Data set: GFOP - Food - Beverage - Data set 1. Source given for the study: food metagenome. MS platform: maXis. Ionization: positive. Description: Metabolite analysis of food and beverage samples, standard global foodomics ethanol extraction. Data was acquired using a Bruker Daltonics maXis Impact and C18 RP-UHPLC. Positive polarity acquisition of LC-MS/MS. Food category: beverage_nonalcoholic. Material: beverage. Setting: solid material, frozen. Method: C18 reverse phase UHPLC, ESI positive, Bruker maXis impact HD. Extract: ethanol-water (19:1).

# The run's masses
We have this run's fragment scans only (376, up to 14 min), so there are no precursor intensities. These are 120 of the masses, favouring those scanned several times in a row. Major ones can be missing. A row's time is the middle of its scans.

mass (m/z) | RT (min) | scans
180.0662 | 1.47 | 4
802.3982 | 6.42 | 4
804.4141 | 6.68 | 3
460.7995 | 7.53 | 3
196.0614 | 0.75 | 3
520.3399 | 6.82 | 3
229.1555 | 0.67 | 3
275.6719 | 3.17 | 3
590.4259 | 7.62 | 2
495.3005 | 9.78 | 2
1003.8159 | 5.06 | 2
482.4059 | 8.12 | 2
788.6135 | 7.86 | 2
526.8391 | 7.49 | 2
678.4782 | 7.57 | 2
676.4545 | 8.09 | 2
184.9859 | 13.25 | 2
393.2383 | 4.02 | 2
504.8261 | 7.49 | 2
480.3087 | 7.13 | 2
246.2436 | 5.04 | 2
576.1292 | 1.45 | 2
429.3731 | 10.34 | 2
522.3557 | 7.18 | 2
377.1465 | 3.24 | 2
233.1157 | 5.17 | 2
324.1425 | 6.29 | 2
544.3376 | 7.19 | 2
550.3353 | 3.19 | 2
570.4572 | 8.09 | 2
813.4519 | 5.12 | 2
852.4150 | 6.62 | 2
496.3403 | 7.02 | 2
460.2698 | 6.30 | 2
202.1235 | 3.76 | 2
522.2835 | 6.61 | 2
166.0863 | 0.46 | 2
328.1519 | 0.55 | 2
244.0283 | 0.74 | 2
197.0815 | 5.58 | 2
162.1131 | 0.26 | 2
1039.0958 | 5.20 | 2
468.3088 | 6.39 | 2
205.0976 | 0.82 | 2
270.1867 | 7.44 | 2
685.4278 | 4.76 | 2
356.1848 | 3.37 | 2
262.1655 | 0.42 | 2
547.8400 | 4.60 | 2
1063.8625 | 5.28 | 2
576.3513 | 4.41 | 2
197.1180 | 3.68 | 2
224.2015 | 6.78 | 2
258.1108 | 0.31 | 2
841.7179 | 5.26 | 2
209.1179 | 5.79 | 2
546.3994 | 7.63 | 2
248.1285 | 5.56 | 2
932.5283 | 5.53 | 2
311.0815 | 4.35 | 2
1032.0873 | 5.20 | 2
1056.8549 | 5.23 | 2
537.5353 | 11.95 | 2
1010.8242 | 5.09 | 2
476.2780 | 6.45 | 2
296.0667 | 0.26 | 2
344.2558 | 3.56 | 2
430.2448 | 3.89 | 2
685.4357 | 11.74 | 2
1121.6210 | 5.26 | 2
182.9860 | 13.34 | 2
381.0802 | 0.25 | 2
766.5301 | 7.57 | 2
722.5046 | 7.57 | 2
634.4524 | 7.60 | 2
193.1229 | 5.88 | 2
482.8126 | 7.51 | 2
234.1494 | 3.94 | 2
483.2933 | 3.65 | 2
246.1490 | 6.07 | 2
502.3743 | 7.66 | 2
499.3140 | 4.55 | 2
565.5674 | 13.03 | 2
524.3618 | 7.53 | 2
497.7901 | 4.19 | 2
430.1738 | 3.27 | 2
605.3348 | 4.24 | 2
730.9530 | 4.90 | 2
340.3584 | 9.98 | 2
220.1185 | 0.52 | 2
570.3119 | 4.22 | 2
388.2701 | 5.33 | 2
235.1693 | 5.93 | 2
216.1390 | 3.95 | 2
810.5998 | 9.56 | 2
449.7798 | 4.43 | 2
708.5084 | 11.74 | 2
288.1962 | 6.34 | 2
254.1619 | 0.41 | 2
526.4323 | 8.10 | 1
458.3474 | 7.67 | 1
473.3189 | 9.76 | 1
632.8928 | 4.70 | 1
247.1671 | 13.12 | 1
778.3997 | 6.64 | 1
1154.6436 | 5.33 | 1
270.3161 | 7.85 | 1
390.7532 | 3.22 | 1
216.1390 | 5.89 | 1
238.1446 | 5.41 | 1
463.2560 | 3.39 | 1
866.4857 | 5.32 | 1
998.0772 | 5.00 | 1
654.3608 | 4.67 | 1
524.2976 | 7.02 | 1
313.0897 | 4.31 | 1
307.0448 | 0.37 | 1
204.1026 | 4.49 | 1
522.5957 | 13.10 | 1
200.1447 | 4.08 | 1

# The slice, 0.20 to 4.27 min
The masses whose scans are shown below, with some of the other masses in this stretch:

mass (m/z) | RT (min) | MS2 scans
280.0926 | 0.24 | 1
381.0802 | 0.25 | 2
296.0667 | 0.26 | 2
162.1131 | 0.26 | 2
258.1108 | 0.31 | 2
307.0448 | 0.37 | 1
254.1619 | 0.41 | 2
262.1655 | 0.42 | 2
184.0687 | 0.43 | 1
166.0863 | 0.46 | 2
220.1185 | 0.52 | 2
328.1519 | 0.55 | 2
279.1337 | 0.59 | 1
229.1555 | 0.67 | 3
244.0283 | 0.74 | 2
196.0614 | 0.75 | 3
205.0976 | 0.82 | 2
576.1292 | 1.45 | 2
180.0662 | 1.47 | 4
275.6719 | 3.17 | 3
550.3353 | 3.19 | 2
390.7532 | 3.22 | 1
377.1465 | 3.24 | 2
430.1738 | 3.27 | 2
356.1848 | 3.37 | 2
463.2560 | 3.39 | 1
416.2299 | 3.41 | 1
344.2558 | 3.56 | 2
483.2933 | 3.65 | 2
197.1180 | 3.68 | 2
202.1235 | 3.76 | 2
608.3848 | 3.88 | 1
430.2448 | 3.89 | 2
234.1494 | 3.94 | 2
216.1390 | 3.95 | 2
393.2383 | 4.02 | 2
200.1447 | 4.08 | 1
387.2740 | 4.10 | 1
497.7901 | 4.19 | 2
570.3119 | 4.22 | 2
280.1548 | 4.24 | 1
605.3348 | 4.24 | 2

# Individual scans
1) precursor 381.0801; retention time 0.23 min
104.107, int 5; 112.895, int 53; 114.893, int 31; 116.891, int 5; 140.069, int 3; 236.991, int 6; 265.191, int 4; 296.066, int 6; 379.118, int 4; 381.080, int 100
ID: Reads as inorganic or metal-containing ion.

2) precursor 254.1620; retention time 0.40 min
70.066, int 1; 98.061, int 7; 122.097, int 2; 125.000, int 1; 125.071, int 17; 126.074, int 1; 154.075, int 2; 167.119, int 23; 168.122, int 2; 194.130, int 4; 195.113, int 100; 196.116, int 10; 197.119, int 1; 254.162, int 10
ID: [M+H]+ of C11H19N5O2; a weak lead is Verpacamide A, NC(N)=NCCCC1NC(=O)C2CCCN2C1=O or something close to it. Likely class: Carboxylic acids and derivatives.
Annotated peaks:
98.061 C5H8NO+
125.071 C6H9N2O+
167.119 C9H15N2O+ (loss of C2H5N3O)
195.113 C10H15N2O2+ (loss of CH5N3)
254.162 C11H20N5O2+ (precursor)

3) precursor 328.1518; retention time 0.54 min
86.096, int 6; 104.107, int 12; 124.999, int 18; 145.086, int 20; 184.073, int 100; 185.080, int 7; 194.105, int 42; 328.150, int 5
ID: Likely formula C12H26NO7P ([M+H]+, ion C12H27NO7P+). Likely class: Glycerophospholipids. A better scan would help confirm this.
Annotated peaks:
86.096 C5H12N+
104.107 C5H14NO+
145.086 C7H13O3+
184.073 C5H15NO4P+
328.150 C12H27NO7P+ (precursor)

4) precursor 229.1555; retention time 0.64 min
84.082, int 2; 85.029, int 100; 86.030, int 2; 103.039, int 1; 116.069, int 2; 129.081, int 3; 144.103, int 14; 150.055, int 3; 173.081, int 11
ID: Likely formula C11H20N2O3 ([M+H]+, ion C11H21N2O3+). A better scan would help confirm this.
Annotated peaks:
85.029 C4H5O2+
144.103 C7H14NO2+ (loss of C4H7NO)

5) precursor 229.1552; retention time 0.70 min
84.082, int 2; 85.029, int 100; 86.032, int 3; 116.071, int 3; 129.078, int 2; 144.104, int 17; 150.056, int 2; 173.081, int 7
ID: Likely formula C11H20N2O3 ([M+H]+, ion C11H21N2O3+). A better scan would help confirm this.
Annotated peaks:
85.029 C4H5O2+

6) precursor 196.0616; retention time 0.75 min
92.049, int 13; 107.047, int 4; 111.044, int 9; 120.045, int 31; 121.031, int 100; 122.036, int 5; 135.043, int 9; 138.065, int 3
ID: Tentative composition C9H10NO4+. A better scan would help confirm this. Much of the strong signal is not assigned to this ion.

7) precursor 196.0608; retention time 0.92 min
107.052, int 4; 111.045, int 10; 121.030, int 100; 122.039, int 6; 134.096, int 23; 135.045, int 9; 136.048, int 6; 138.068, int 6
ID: The ion is C9H10NO4+. A better scan would help confirm this. Much of the strong signal is not assigned to this ion.

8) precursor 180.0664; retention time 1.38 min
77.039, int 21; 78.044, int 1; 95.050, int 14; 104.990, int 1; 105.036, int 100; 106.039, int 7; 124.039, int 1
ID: The ion is C9H10NO3+. A better scan would help confirm this. Much of the strong signal is not assigned to this ion.

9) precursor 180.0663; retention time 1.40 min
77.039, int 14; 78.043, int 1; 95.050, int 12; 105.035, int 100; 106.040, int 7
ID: The ion is C9H10NO3+. A better scan would help confirm this. Much of the strong signal is not assigned to this ion.

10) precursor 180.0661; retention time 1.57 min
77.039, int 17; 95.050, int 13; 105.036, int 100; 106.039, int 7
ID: The ion is C9H10NO3+. A better scan would help confirm this. Much of the strong signal is not assigned to this ion.

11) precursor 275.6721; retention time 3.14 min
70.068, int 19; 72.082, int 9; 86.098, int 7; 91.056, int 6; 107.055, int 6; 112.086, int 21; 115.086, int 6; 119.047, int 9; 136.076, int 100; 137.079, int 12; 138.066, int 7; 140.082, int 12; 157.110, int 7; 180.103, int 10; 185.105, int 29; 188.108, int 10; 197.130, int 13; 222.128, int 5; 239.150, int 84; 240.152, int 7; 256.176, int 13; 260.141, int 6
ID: Low-mass fragments fit 72.082 C4H10N+. Formula: undetermined. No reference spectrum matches.

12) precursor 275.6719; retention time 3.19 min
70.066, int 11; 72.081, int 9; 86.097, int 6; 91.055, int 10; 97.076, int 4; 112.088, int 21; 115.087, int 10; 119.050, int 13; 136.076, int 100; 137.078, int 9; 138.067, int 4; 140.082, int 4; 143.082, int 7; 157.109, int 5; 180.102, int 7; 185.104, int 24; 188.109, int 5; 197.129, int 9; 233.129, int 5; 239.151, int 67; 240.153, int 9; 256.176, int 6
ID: Low-mass fragments fit 72.081 C4H10N+, 70.066 C4H8N+. Formula: undetermined. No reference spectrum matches.

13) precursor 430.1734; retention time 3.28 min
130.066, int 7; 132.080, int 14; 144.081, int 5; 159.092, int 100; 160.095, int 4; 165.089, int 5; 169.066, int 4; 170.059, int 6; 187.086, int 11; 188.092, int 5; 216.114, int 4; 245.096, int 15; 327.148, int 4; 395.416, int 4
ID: Low-mass fragments fit 144.081 C10H10N+, 130.066 C9H8N+. Formula: undetermined. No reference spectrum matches.

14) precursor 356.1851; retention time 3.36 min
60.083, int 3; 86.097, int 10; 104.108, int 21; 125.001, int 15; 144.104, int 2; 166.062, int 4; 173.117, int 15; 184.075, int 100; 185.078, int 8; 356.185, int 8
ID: Probably LPC 6:0, C14H30NO7P, as [M+H]+.
Annotated peaks:
86.097 C5H12N+
104.108 C5H14NO+
125.001 C2H6O4P+
173.117 C9H17O3+
356.185 C14H31NO7P+ (precursor)

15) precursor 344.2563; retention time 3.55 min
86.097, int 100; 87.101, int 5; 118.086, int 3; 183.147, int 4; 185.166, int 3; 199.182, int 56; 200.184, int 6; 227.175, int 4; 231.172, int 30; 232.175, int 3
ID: Likely formula C17H33N3O4 ([M+H]+, ion C17H34N3O4+).
Annotated peaks:
86.097 C5H12N+
199.182 C11H23N2O+
227.175 C12H23N2O2+
231.172 C11H23N2O3+
Chance of each structure for C17H33N3O4 [M+H]+:
Ile-Ile-Val, CCC(C)C(N)C(=O)NC(C(=O)NC(C(=O)O)C(C)C)C(C)CC, p=18%
Leu-Ile-Val, CCC(C)C(NC(=O)C(N)CC(C)C)C(=O)NC(C(=O)O)C(C)C, p=7%
Ile-Leu-Val, CCC(C)C(N)C(=O)NC(CC(C)C)C(=O)NC(C(=O)O)C(C)C, p=7%
Leu-Leu-Val, CC(C)CC(N)C(=O)NC(CC(C)C)C(=O)NC(C(=O)O)C(C)C, p=5%
not listed, p=63%

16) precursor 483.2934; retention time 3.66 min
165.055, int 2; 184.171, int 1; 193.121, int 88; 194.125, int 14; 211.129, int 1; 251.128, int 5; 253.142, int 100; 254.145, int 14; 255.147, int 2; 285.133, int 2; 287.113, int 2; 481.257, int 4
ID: Tentative composition C24H44NaO8+.
Annotated peaks:
193.121 C10H18NaO2+
253.142 C12H22NaO4+

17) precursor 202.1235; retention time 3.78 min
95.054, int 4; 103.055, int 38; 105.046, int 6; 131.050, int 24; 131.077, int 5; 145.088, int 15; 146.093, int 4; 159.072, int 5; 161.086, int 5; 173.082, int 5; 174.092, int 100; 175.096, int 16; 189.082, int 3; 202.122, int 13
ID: Tentative composition C13H16NO+.
Annotated peaks:
103.055 C8H7+ (loss of C5H9NO)
131.050 C9H7O+ (loss of C4H9N)
174.092 C11H12NO+ (loss of C2H4)
202.122 C13H16NO+ (precursor)

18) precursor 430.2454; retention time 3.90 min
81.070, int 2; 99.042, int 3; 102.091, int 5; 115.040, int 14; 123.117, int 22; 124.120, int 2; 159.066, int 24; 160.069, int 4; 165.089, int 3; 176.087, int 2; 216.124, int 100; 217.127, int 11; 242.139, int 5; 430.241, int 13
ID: Likely COC(=O)CCC(=O)OCCN1C(C)(C)CC(OC(=O)CCC(=O)OC)CC1(C)C (C21H35NO8, [M+H]+). Likely class: Carboxylic acids and derivatives.
Annotated peaks:
102.091 C5H12NO+
115.040 C5H7O3+
123.117 C9H15+
159.066 C7H11O4+
216.124 C10H18NO4+
242.139 C12H20NO4+
430.241 C21H36NO8+ (precursor)
Chance of each structure for C21H35NO8 [M+H]+:
COC(=O)CCC(=O)OCCN1C(C)(C)CC(OC(=O)CCC(=O)OC)CC1(C)C, p=78%
not listed, p=22%

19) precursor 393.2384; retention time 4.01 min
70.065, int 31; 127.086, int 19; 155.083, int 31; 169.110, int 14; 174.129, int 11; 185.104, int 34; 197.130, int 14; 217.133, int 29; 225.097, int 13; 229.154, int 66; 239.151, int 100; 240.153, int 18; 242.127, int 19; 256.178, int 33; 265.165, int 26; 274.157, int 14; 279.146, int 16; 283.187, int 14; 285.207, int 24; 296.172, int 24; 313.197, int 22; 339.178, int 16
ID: Low-mass fragments fit 174.129 C12H16N+, 70.065 C4H8N+. Formula: undetermined. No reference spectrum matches.

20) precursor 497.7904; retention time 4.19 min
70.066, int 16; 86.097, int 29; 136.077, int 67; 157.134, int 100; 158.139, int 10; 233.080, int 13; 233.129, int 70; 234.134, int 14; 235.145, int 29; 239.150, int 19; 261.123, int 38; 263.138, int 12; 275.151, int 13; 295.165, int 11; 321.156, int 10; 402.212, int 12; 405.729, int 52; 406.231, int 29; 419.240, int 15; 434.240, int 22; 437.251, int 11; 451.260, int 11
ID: Low-mass fragments fit 86.097 C5H12N+, 70.066 C4H8N+. Formula: undetermined. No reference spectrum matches.

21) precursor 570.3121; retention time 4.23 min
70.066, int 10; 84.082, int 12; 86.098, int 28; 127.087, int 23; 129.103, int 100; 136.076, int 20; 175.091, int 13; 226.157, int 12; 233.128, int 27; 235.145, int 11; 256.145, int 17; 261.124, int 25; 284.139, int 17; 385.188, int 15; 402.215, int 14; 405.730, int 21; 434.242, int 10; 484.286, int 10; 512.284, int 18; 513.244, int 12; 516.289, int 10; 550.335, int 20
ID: Low-mass fragments fit 86.098 C5H12N+, 84.082 C5H10N+, 70.066 C4H8N+. Formula: undetermined. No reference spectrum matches.

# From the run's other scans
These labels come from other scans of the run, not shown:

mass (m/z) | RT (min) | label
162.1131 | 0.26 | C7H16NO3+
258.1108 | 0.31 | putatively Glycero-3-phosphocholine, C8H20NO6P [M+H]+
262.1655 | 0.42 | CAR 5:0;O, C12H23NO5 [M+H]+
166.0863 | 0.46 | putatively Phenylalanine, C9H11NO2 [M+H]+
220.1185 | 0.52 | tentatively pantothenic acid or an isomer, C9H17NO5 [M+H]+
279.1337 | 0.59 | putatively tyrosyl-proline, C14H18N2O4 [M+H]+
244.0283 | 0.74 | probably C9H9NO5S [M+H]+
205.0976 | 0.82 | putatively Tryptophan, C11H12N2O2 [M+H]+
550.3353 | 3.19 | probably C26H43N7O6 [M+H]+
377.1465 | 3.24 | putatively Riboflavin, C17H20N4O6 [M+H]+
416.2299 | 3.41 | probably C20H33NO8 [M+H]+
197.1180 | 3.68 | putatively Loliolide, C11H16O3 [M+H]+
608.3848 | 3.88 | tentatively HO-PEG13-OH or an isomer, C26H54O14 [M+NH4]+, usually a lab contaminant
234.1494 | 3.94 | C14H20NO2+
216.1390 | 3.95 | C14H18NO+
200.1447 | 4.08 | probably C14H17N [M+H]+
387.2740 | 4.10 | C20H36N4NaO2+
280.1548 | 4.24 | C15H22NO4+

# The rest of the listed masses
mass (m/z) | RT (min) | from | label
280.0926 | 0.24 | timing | probably [M+Na]+ of the molecule that gives 258.1108 (putatively Glycero-3-phosphocholine)
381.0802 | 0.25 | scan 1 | probably an inorganic or metal-containing ion
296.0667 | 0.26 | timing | probably [M+K]+ of the molecule that gives 258.1108 (putatively Glycero-3-phosphocholine)
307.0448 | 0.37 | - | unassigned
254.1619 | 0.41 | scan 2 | tentatively Verpacamide A or an isomer, C11H19N5O2 [M+H]+
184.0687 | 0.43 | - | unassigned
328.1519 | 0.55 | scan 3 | probably C12H26NO7P [M+H]+
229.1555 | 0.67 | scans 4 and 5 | probably C11H20N2O3 [M+H]+
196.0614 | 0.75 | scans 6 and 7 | tentatively C9H10NO4+ (the spectrum may be mixed)
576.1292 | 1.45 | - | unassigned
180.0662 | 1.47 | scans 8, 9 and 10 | probably C9H10NO3+ (the spectrum may be mixed)
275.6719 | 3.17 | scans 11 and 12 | unassigned
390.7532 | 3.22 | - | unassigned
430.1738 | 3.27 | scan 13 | unassigned
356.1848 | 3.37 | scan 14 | likely LPC 6:0, C14H30NO7P [M+H]+
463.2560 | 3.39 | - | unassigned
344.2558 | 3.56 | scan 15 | probably C17H33N3O4 [M+H]+
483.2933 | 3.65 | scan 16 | tentatively C24H44NaO8+
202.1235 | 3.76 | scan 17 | tentatively C13H16NO+
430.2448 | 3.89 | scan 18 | likely COC(=O)CCC(=O)OCCN1C(C)(C)CC(OC(=O)CCC(=O)OC)CC1(C)C, C21H35NO8 [M+H]+, usually a lab contaminant
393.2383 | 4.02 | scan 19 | unassigned
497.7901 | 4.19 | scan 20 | unassigned
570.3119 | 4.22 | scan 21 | unassigned
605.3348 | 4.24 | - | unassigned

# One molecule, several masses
- At 0.31 min, 3 masses probably come from one molecule, putatively Glycero-3-phosphocholine (C8H20NO6P): 258.1108 [M+H]+, 280.0926 [M+Na]+ and 296.0667 [M+K]+.